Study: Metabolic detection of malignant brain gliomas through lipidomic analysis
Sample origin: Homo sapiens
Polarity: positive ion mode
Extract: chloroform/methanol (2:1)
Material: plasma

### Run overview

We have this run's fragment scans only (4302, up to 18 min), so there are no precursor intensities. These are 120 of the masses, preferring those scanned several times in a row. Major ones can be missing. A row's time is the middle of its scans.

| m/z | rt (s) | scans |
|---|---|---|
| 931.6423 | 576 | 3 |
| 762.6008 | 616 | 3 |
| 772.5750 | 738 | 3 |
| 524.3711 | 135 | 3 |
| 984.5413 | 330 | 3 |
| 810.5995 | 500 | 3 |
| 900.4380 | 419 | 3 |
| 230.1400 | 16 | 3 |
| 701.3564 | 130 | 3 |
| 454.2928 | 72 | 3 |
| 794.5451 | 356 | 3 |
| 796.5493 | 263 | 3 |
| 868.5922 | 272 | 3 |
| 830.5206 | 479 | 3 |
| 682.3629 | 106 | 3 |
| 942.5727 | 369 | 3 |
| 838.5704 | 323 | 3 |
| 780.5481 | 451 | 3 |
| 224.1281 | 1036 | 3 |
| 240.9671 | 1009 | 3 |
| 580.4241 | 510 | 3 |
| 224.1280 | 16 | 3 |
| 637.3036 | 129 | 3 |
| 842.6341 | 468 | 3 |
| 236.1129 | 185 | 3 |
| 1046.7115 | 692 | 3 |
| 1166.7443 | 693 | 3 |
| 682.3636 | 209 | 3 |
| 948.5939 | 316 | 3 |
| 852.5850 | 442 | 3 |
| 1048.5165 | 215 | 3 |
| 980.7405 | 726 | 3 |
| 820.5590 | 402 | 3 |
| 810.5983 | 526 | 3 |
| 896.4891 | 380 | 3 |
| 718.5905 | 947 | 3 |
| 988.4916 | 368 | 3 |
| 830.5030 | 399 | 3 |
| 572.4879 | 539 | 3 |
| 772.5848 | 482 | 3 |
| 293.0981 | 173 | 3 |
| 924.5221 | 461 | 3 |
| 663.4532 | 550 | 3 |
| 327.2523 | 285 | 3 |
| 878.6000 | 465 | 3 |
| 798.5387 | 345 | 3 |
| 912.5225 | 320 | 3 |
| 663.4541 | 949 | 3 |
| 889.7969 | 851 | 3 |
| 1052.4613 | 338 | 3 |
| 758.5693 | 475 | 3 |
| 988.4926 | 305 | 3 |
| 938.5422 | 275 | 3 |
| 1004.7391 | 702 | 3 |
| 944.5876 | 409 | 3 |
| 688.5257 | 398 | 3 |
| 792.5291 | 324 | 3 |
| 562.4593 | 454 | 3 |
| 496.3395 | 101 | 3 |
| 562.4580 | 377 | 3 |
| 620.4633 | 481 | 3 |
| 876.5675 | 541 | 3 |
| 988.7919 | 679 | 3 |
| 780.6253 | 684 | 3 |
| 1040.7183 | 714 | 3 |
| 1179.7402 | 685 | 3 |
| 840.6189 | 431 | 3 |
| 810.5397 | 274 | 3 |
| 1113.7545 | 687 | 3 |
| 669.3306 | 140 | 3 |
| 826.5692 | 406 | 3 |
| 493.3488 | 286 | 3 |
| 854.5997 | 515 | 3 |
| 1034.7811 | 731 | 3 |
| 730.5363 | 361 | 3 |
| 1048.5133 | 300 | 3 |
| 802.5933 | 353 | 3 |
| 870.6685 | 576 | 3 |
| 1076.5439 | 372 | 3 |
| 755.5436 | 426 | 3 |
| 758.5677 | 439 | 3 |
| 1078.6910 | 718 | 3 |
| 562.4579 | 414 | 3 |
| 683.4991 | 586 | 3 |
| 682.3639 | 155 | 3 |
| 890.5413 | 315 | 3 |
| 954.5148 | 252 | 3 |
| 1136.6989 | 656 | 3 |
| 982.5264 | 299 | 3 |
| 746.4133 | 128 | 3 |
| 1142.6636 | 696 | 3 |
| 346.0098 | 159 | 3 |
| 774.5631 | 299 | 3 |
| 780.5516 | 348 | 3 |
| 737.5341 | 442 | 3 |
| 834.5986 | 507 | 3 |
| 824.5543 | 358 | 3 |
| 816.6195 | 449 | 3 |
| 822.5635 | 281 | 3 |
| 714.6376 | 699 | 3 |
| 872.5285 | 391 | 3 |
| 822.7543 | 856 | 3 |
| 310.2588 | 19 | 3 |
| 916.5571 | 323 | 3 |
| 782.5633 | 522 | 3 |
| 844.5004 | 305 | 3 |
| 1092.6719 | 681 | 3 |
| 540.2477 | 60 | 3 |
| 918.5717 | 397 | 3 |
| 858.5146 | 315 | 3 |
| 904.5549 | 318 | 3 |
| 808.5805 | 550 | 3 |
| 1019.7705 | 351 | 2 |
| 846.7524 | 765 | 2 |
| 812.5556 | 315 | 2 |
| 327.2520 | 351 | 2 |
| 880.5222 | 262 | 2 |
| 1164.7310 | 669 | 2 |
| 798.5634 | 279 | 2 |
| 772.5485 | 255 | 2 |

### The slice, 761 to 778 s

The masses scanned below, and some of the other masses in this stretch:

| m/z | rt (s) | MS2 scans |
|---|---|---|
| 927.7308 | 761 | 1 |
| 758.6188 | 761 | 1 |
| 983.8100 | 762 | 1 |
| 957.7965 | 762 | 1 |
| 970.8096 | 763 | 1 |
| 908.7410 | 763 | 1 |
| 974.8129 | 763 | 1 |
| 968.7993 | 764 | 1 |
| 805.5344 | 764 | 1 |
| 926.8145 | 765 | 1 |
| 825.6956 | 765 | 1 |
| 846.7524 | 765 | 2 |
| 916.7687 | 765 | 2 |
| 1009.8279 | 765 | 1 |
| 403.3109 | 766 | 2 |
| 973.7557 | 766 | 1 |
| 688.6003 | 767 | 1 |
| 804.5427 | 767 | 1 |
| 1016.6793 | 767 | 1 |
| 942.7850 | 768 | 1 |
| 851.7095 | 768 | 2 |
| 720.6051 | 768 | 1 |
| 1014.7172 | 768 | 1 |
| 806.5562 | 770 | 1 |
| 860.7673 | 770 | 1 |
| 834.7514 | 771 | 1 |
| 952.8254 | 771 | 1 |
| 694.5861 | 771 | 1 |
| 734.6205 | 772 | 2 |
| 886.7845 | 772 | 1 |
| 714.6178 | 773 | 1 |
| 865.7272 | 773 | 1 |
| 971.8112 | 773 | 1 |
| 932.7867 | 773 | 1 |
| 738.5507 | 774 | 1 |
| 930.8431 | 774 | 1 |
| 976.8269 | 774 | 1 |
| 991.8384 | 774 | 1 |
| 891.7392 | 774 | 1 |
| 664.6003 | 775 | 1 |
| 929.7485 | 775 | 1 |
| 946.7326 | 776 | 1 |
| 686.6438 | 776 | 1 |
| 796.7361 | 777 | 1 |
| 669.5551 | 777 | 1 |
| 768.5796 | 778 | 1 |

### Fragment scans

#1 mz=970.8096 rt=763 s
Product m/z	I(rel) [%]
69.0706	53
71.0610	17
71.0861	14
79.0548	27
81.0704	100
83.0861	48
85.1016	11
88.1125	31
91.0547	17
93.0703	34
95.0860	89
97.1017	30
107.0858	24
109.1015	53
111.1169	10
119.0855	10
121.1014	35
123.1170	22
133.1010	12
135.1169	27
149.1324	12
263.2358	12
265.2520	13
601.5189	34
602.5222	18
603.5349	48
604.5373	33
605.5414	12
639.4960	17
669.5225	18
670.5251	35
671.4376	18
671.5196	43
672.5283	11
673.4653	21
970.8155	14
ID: Low-mass fragments fit 149.1324 C11H17+, 135.1169 C10H15+, 133.1010 C10H13+, 123.1170 C9H15+, 121.1014 C9H13+, 119.0855 C9H11+, 111.1169 C8H15+, 109.1015 C8H13+, 107.0858 C8H11+, 97.1017 C7H13+, 95.0860 C7H11+, 93.0703 C7H9+, 91.0547 C7H7+, 88.1125 C5H14N+, 85.1016 C6H13+, 83.0861 C6H11+, 81.0704 C6H9+, 79.0548 C6H7+, 71.0861 C5H11+, 71.0610 C3H7N2+, 69.0706 C5H9+. Often a marker: 91.0547 (benzyl or tropylium); isomers are possible.

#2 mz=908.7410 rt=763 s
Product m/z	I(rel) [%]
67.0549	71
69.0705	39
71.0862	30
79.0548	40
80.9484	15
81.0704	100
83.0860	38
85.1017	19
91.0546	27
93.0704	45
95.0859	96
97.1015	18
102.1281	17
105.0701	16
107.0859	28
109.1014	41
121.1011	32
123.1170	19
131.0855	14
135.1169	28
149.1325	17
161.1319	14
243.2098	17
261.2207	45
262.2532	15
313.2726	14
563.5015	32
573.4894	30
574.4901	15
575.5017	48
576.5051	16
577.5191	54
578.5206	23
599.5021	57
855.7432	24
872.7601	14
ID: Low-mass fragments fit 149.1325 C11H17+, 135.1169 C10H15+, 131.0855 C10H11+, 123.1170 C9H15+, 121.1011 C9H13+, 109.1014 C8H13+, 107.0859 C8H11+, 105.0701 C8H9+, 102.1281 C6H16N+, 97.1015 C7H13+, 95.0859 C7H11+, 93.0704 C7H9+, 91.0546 C7H7+, 85.1017 C6H13+, 83.0860 C6H11+, 81.0704 C6H9+, 79.0548 C6H7+, 71.0862 C5H11+, 69.0705 C5H9+, 67.0549 C5H7+. Often a marker: 91.0546 (benzyl or tropylium); isomers are possible.

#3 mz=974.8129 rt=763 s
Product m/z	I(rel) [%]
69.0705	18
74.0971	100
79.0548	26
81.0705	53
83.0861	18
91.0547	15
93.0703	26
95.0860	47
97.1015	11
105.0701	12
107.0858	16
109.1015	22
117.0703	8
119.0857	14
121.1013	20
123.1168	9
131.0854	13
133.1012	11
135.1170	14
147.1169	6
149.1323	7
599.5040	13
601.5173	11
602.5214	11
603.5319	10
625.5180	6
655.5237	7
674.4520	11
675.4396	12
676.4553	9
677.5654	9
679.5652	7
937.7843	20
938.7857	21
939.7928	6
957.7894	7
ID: Ion formula probably C63H108NO6+. (p = 0.88).
Peak assignments: m/z 69.0705 C5H9+; m/z 79.0548 C6H7+; m/z 81.0705 C6H9+; m/z 83.0861 C6H11+; m/z 91.0547 C7H7+; m/z 93.0703 C7H9+; m/z 95.0860 C7H11+; m/z 97.1015 C7H13+; m/z 105.0701 C8H9+; m/z 107.0858 C8H11+; m/z 109.1015 C8H13+; m/z 117.0703 C9H9+; m/z 119.0857 C9H11+; m/z 121.1013 C9H13+; m/z 123.1168 C9H15+; m/z 131.0854 C10H11+; m/z 133.1012 C10H13+; m/z 135.1170 C10H15+; m/z 147.1169 C11H15+; m/z 149.1323 C11H17+; m/z 599.5040 C39H67O4+; m/z 601.5173 C39H69O4+; m/z 625.5180 C41H69O4+; m/z 679.5652 C45H75O4+; m/z 937.7843 C63H103NO4+•; m/z 957.7894 C63H105O6+

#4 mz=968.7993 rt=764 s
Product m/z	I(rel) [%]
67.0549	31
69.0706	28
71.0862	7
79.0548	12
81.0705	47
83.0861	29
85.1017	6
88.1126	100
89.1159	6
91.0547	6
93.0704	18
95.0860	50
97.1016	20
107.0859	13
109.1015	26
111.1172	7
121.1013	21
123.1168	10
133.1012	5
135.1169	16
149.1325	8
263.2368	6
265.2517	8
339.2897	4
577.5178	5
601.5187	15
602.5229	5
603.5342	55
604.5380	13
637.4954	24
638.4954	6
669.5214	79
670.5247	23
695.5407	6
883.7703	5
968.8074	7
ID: Low-mass fragments fit 149.1325 C11H17+, 135.1169 C10H15+, 133.1012 C10H13+, 123.1168 C9H15+, 121.1013 C9H13+, 111.1172 C8H15+, 109.1015 C8H13+, 107.0859 C8H11+, 97.1016 C7H13+, 95.0860 C7H11+, 93.0704 C7H9+, 91.0547 C7H7+, 88.1126 C5H14N+, 85.1017 C6H13+, 83.0861 C6H11+, 81.0705 C6H9+, 79.0548 C6H7+, 71.0862 C5H11+, 69.0706 C5H9+, 67.0549 C5H7+.

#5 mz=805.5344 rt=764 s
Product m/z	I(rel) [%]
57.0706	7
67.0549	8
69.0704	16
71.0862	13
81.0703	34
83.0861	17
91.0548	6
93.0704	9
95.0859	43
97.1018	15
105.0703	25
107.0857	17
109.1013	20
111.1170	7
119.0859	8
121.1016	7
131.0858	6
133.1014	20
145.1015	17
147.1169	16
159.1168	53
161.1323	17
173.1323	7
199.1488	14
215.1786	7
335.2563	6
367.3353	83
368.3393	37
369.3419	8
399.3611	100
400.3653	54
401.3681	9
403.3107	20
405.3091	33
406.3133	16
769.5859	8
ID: Low-mass fragments fit 159.1168 C12H15+, 147.1169 C11H15+, 145.1015 C11H13+, 133.1014 C10H13+, 131.0858 C10H11+, 121.1016 C9H13+, 119.0859 C9H11+, 111.1170 C8H15+, 109.1013 C8H13+, 107.0857 C8H11+, 105.0703 C8H9+, 97.1018 C7H13+, 95.0859 C7H11+, 93.0704 C7H9+, 91.0548 C7H7+, 83.0861 C6H11+, 81.0703 C6H9+, 71.0862 C5H11+, 69.0704 C5H9+, 67.0549 C5H7+, 57.0706 C4H9+.

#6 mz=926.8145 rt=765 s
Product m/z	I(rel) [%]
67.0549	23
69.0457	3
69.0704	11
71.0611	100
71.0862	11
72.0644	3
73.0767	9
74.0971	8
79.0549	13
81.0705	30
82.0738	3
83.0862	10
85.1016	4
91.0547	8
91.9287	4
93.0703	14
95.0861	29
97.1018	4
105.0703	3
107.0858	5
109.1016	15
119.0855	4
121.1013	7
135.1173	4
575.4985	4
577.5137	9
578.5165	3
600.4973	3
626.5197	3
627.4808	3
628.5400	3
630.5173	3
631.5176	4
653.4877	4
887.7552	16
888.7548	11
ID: Ion formula C59H108NO6+; adduct and structure open. (p = 0.97). Likely class: Glycerolipids. A better scan would help confirm this.
Peak assignments: m/z 67.0549 C5H7+; m/z 69.0704 C5H9+; m/z 71.0862 C5H11+; m/z 79.0549 C6H7+; m/z 81.0705 C6H9+; m/z 83.0862 C6H11+; m/z 91.0547 C7H7+; m/z 93.0703 C7H9+; m/z 95.0861 C7H11+; m/z 97.1018 C7H13+; m/z 107.0858 C8H11+; m/z 109.1016 C8H13+; m/z 119.0855 C9H11+; m/z 121.1013 C9H13+; m/z 135.1173 C10H15+

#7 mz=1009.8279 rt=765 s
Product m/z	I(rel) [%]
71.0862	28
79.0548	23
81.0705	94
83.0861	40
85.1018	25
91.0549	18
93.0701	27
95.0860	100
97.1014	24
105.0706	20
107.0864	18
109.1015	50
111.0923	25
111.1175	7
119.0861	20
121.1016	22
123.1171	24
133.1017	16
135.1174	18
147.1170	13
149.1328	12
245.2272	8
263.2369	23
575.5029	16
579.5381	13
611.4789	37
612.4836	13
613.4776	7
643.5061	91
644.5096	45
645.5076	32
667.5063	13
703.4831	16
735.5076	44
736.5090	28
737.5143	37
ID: Low-mass fragments fit 149.1328 C11H17+, 147.1170 C11H15+, 135.1174 C10H15+, 133.1017 C10H13+, 123.1171 C9H15+, 121.1016 C9H13+, 119.0861 C9H11+, 111.1175 C8H15+, 111.0923 C6H11N2+, 109.1015 C8H13+, 107.0864 C8H11+, 105.0706 C8H9+, 97.1014 C7H13+, 95.0860 C7H11+, 93.0701 C7H9+, 91.0549 C7H7+, 85.1018 C6H13+, 83.0861 C6H11+, 81.0705 C6H9+, 79.0548 C6H7+, 71.0862 C5H11+. Often a marker: 91.0549 (benzyl or tropylium); isomers are possible.

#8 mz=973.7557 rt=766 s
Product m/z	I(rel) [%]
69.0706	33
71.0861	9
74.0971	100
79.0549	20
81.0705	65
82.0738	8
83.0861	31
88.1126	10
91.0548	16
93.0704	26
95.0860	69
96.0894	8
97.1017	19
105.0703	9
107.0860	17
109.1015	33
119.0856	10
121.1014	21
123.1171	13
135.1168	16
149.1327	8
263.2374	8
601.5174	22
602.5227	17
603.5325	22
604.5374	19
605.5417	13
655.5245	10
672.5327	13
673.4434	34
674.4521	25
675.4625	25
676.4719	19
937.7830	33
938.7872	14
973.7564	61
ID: Losses from the precursor: HCl to 937.7830. Low-mass fragments fit 149.1327 C11H17+, 135.1168 C10H15+, 123.1171 C9H15+, 121.1014 C9H13+, 119.0856 C9H11+, 109.1015 C8H13+, 107.0860 C8H11+, 105.0703 C8H9+, 97.1017 C7H13+, 95.0860 C7H11+, 93.0704 C7H9+, 91.0548 C7H7+, 88.1126 C5H14N+, 83.0861 C6H11+, 81.0705 C6H9+, 79.0549 C6H7+, 74.0971 C4H12N+, 71.0861 C5H11+, 69.0706 C5H9+. Often a marker: 91.0548 (benzyl or tropylium); isomers are possible.

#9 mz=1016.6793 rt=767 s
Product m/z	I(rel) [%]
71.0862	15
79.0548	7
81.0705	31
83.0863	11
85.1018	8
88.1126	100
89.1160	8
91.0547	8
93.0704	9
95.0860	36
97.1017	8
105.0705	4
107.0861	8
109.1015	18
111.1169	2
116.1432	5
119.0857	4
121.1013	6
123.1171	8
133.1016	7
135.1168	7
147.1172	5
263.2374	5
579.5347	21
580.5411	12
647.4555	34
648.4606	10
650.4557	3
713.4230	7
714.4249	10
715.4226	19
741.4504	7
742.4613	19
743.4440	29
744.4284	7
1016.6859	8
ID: Low-mass fragments fit 147.1172 C11H15+, 135.1168 C10H15+, 133.1016 C10H13+, 123.1171 C9H15+, 121.1013 C9H13+, 116.1432 C7H18N+, 109.1015 C8H13+, 107.0861 C8H11+, 97.1017 C7H13+, 95.0860 C7H11+, 93.0704 C7H9+, 91.0547 C7H7+, 88.1126 C5H14N+, 85.1018 C6H13+, 83.0863 C6H11+, 81.0705 C6H9+, 79.0548 C6H7+, 71.0862 C5H11+.

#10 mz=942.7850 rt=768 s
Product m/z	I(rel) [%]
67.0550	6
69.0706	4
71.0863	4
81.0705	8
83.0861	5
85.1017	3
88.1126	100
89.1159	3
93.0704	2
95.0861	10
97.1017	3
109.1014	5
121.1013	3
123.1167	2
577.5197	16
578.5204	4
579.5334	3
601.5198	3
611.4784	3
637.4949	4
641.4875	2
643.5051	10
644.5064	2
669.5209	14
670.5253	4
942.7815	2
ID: Low-mass fragments fit 109.1014 C8H13+, 95.0861 C7H11+, 88.1126 C5H14N+, 83.0861 C6H11+, 81.0705 C6H9+, 67.0550 C5H7+.

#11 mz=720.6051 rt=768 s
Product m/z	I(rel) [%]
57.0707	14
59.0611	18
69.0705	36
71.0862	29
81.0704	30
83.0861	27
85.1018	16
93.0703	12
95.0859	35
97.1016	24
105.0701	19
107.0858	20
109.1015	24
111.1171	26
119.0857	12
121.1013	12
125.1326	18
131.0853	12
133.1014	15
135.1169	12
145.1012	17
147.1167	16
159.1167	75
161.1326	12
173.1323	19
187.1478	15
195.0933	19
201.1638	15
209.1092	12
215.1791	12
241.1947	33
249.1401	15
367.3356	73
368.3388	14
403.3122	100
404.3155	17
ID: Low-mass fragments fit 161.1326 C12H17+, 147.1167 C11H15+, 145.1012 C11H13+, 135.1169 C10H15+, 133.1014 C10H13+, 125.1326 C9H17+, 121.1013 C9H13+, 119.0857 C9H11+, 111.1171 C8H15+, 109.1015 C8H13+, 107.0858 C8H11+, 105.0701 C8H9+, 97.1016 C7H13+, 95.0859 C7H11+, 93.0703 C7H9+, 85.1018 C6H13+, 83.0861 C6H11+, 81.0704 C6H9+, 71.0862 C5H11+, 69.0705 C5H9+, 59.0611 C2H7N2+, 57.0707 C4H9+.

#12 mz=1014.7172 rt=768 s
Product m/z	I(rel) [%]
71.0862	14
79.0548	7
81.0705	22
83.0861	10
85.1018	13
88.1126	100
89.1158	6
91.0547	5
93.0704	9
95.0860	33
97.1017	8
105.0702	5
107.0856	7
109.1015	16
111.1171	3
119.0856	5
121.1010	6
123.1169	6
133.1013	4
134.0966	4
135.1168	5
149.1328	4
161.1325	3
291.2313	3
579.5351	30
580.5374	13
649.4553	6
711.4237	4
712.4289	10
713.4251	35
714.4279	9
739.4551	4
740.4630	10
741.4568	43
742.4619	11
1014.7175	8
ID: Low-mass fragments fit 135.1168 C10H15+, 123.1169 C9H15+, 121.1010 C9H13+, 109.1015 C8H13+, 107.0856 C8H11+, 97.1017 C7H13+, 95.0860 C7H11+, 93.0704 C7H9+, 88.1126 C5H14N+, 85.1018 C6H13+, 83.0861 C6H11+, 81.0705 C6H9+, 79.0548 C6H7+, 71.0862 C5H11+.

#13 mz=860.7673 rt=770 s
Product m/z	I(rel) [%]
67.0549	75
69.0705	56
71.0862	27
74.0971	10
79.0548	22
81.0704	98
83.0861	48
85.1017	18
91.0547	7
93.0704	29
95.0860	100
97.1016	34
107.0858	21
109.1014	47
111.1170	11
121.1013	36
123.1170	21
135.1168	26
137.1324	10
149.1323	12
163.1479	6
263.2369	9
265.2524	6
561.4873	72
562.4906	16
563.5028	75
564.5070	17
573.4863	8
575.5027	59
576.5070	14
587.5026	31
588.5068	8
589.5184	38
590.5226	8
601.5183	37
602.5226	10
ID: Lipid: TG 51:3 (C54H98O6, [M+NH4]+).
Peak assignments: m/z 67.0549 C5H7+; m/z 69.0705 C5H9+; m/z 71.0862 C5H11+; m/z 74.0971 C4H12N+; m/z 79.0548 C6H7+; m/z 81.0704 C6H9+; m/z 83.0861 C6H11+; m/z 85.1017 C6H13+; m/z 91.0547 C7H7+; m/z 93.0704 C7H9+; m/z 95.0860 C7H11+; m/z 97.1016 C7H13+; m/z 107.0858 C8H11+; m/z 109.1014 C8H13+; m/z 111.1170 C8H15+; m/z 121.1013 C9H13+; m/z 123.1170 C9H15+; m/z 135.1168 C10H15+; m/z 137.1324 C10H17+; m/z 149.1323 C11H17+; m/z 163.1479 C12H19+; m/z 263.2369 C18H31O+; m/z 265.2524 C18H33O+; m/z 561.4873 C36H65O4+; m/z 563.5028 C36H67O4+; m/z 573.4863 C37H65O4+; m/z 575.5027 C37H67O4+; m/z 587.5026 C38H67O4+; m/z 589.5184 C38H69O4+; m/z 601.5183 C39H69O4+

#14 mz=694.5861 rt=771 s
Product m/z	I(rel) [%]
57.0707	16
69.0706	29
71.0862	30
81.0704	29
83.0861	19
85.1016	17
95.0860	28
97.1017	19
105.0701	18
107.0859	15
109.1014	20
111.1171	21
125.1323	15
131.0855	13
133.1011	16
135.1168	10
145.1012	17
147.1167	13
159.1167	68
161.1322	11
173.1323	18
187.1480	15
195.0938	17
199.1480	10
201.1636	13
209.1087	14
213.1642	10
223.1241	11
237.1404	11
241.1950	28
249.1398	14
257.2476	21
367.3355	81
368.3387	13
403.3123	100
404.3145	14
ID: Likely formula C43H77ClO3 ([M+NH4]+, ion C43H81ClNO3+). (p = 0.80). Likely class: Steroids and steroid derivatives.
Peak assignments: m/z 57.0707 C4H9+; m/z 69.0706 C5H9+; m/z 71.0862 C5H11+; m/z 81.0704 C6H9+; m/z 83.0861 C6H11+; m/z 85.1016 C6H13+; m/z 95.0860 C7H11+; m/z 97.1017 C7H13+; m/z 105.0701 C8H9+; m/z 107.0859 C8H11+; m/z 109.1014 C8H13+; m/z 111.1171 C8H15+; m/z 125.1323 C9H17+; m/z 131.0855 C10H11+; m/z 133.1011 C10H13+; m/z 135.1168 C10H15+; m/z 145.1012 C11H13+; m/z 147.1167 C11H15+; m/z 159.1167 C12H15+; m/z 161.1322 C12H17+; m/z 173.1323 C13H17+; m/z 187.1480 C14H19+; m/z 195.0938 C12H16Cl+; m/z 199.1480 C15H19+; m/z 201.1636 C15H21+; m/z 209.1087 C13H18Cl+; m/z 213.1642 C16H21+; m/z 223.1241 C14H20Cl+; m/z 237.1404 C15H22Cl+; m/z 241.1950 C18H25+; m/z 249.1398 C16H22Cl+; m/z 257.2476 C16H33O2+; m/z 367.3355 C27H43+
Chance of each structure for C43H77ClO3 [M+NH4]+: CCCCCCCCCCCCCCCC(=O)OC1CCC2(C)C3CCC4(C)C(C(C)CCCC(C)C)CCC4C3CC(Cl)C2(O)C1 (in silico), p=11%; CCCCCCCCCCCCCCCC(=O)OC1CC2C3CCC(C(C)CCCC(C)C)C3(C)CCC2C2(C)CCC(Cl)CC12O (in silico), p=4%; other, p=85%

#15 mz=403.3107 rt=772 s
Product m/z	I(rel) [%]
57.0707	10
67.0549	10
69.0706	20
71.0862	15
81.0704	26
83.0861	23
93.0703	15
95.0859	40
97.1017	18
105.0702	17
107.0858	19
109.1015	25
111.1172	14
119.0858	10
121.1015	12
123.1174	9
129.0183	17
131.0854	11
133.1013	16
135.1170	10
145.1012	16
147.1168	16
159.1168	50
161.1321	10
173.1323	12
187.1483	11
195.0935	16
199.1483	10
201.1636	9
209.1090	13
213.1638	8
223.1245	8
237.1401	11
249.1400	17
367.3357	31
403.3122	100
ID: Losses from the precursor: HCl to 367.3357. Low-mass fragments fit 159.1168 C12H15+, 147.1168 C11H15+, 145.1012 C11H13+, 135.1170 C10H15+, 133.1013 C10H13+, 131.0854 C10H11+, 123.1174 C9H15+, 121.1015 C9H13+, 119.0858 C9H11+, 111.1172 C8H15+, 109.1015 C8H13+, 107.0858 C8H11+, 105.0702 C8H9+, 97.1017 C7H13+, 95.0859 C7H11+, 93.0703 C7H9+, 83.0861 C6H11+, 81.0704 C6H9+, 71.0862 C5H11+, 69.0706 C5H9+, 67.0549 C5H7+, 57.0707 C4H9+.

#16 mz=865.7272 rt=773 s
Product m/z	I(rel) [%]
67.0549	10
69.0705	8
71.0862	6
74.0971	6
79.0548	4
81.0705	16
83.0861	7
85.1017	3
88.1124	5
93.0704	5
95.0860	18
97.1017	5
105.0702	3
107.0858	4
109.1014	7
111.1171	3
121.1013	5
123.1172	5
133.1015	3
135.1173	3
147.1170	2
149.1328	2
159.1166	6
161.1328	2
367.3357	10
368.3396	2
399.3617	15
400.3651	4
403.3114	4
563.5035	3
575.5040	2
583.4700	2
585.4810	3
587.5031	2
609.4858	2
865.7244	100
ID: Appears at about the same time as scan 13, and together they fit one molecule, C54H98O6, as [M+NH4]+ there and [M+Na]+ here. So this ion is probably C54H98NaO6+.
Peak assignments: m/z 67.0549 C5H7+; m/z 69.0705 C5H9+; m/z 71.0862 C5H11+; m/z 79.0548 C6H7+; m/z 81.0705 C6H9+; m/z 83.0861 C6H11+; m/z 85.1017 C6H13+; m/z 93.0704 C7H9+; m/z 95.0860 C7H11+; m/z 97.1017 C7H13+; m/z 105.0702 C8H9+; m/z 107.0858 C8H11+; m/z 109.1014 C8H13+; m/z 111.1171 C8H15+; m/z 121.1013 C9H13+; m/z 123.1172 C9H15+; m/z 133.1015 C10H13+; m/z 135.1173 C10H15+; m/z 147.1170 C11H15+; m/z 149.1328 C11H17+; m/z 159.1166 C12H15+; m/z 161.1328 C12H17+; m/z 609.4858 C38H66NaO4+; m/z 865.7244 C54H98NaO6+ (precursor)

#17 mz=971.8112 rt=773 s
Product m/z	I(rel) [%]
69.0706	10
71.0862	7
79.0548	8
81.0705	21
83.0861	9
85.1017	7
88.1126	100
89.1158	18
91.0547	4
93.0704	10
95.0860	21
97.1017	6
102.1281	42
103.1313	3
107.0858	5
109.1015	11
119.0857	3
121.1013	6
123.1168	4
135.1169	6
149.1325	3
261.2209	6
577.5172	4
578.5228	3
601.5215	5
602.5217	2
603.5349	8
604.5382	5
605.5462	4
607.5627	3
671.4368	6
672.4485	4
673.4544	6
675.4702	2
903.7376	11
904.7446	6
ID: Low-mass fragments fit 135.1169 C10H15+, 121.1013 C9H13+, 109.1015 C8H13+, 102.1281 C6H16N+, 97.1017 C7H13+, 95.0860 C7H11+, 93.0704 C7H9+, 88.1126 C5H14N+, 85.1017 C6H13+, 83.0861 C6H11+, 81.0705 C6H9+, 79.0548 C6H7+, 71.0862 C5H11+, 69.0706 C5H9+.

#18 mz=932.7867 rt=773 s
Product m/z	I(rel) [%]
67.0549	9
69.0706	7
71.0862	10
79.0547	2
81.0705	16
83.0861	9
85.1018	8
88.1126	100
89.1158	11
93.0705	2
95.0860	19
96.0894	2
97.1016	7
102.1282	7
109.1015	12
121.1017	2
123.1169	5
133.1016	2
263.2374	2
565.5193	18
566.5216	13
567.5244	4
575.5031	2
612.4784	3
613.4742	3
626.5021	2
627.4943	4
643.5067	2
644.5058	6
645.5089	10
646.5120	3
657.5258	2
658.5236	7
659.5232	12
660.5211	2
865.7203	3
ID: Low-mass fragments fit 109.1015 C8H13+, 102.1282 C6H16N+, 97.1016 C7H13+, 95.0860 C7H11+, 88.1126 C5H14N+, 85.1018 C6H13+, 83.0861 C6H11+, 81.0705 C6H9+, 71.0862 C5H11+, 69.0706 C5H9+, 67.0549 C5H7+.

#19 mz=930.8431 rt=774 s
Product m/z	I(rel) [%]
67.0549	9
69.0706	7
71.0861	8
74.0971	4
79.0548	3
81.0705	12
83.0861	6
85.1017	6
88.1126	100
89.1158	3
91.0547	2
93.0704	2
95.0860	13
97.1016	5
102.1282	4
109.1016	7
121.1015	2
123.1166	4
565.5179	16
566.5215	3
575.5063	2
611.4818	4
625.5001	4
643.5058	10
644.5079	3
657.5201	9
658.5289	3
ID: Low-mass fragments fit 109.1016 C8H13+, 97.1016 C7H13+, 95.0860 C7H11+, 88.1126 C5H14N+, 85.1017 C6H13+, 83.0861 C6H11+, 81.0705 C6H9+, 71.0861 C5H11+, 69.0706 C5H9+, 67.0549 C5H7+.

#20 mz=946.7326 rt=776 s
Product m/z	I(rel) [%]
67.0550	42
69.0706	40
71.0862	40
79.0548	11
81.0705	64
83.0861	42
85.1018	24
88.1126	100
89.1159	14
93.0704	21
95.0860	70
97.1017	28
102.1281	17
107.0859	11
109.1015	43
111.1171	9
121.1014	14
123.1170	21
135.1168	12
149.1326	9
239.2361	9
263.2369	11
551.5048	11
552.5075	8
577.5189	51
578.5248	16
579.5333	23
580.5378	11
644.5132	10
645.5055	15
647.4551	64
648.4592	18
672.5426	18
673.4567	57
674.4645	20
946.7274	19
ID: Low-mass fragments fit 149.1326 C11H17+, 135.1168 C10H15+, 123.1170 C9H15+, 121.1014 C9H13+, 111.1171 C8H15+, 109.1015 C8H13+, 107.0859 C8H11+, 102.1281 C6H16N+, 97.1017 C7H13+, 95.0860 C7H11+, 93.0704 C7H9+, 88.1126 C5H14N+, 85.1018 C6H13+, 83.0861 C6H11+, 81.0705 C6H9+, 79.0548 C6H7+, 71.0862 C5H11+, 69.0706 C5H9+, 67.0550 C5H7+.

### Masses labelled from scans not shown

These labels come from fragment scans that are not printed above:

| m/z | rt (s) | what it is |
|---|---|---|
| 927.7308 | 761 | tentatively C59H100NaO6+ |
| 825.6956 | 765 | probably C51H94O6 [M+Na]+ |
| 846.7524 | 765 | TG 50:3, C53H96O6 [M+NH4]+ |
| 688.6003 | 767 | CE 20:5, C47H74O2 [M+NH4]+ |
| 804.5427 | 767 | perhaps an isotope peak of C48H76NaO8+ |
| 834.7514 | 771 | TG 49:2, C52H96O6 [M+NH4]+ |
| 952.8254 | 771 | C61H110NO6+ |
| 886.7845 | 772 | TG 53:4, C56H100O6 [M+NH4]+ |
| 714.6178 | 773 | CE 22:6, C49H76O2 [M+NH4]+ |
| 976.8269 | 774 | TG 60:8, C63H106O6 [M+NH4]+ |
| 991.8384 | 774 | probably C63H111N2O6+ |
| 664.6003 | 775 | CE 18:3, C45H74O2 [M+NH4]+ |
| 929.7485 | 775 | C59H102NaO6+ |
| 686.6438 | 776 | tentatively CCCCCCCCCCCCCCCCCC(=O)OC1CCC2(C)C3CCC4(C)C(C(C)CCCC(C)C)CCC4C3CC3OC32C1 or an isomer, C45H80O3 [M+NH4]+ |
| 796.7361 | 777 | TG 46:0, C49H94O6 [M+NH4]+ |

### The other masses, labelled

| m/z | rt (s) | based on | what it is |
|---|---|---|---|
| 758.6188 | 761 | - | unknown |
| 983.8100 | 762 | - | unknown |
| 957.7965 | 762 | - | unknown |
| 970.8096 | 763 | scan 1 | unknown |
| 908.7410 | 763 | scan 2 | unknown |
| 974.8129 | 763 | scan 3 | tentatively C63H108NO6+ |
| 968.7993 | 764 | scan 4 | unknown |
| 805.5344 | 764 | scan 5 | unknown |
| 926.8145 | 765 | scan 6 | probably C59H108NO6+ |
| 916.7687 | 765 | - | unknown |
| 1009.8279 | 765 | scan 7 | unknown |
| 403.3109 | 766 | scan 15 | unknown |
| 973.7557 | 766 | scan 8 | unknown |
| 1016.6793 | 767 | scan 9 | unknown |
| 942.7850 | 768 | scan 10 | unknown |
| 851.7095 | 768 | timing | probably [M+Na]+ of the molecule that gives 846.7524 (TG 50:3) |
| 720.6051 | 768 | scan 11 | unknown |
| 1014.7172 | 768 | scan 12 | unknown |
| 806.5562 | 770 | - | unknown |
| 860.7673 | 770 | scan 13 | TG 51:3, C54H98O6 [M+NH4]+ |
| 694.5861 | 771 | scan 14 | probably C43H77ClO3 [M+NH4]+ |
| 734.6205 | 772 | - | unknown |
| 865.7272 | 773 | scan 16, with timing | probably [M+Na]+ of the molecule that gives 860.7673 (TG 51:3) |
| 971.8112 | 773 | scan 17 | unknown |
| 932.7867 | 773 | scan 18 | unknown |
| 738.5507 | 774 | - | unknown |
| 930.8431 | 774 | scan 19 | unknown |
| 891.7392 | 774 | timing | probably [M+Na]+ of the molecule that gives 886.7845 (TG 53:4) |
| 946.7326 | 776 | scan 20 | unknown |
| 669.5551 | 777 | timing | probably [M+Na]+ of the molecule that gives 664.6003 (CE 18:3) |
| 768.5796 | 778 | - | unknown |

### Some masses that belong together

- At 765 s, 2 masses probably come from one molecule, TG 50:3 (C53H96O6): 846.7524 [M+NH4]+ and 851.7095 [M+Na]+.
- At 770 s, 2 masses probably come from one molecule, TG 51:3 (C54H98O6): 860.7673 [M+NH4]+ and 865.7272 [M+Na]+.
- At 772 s, 2 masses probably come from one molecule, TG 53:4 (C56H100O6): 886.7845 [M+NH4]+ and 891.7392 [M+Na]+.
- At 775 s, 2 masses probably come from one molecule, CE 18:3 (C45H74O2): 664.6003 [M+NH4]+ and 669.5551 [M+Na]+.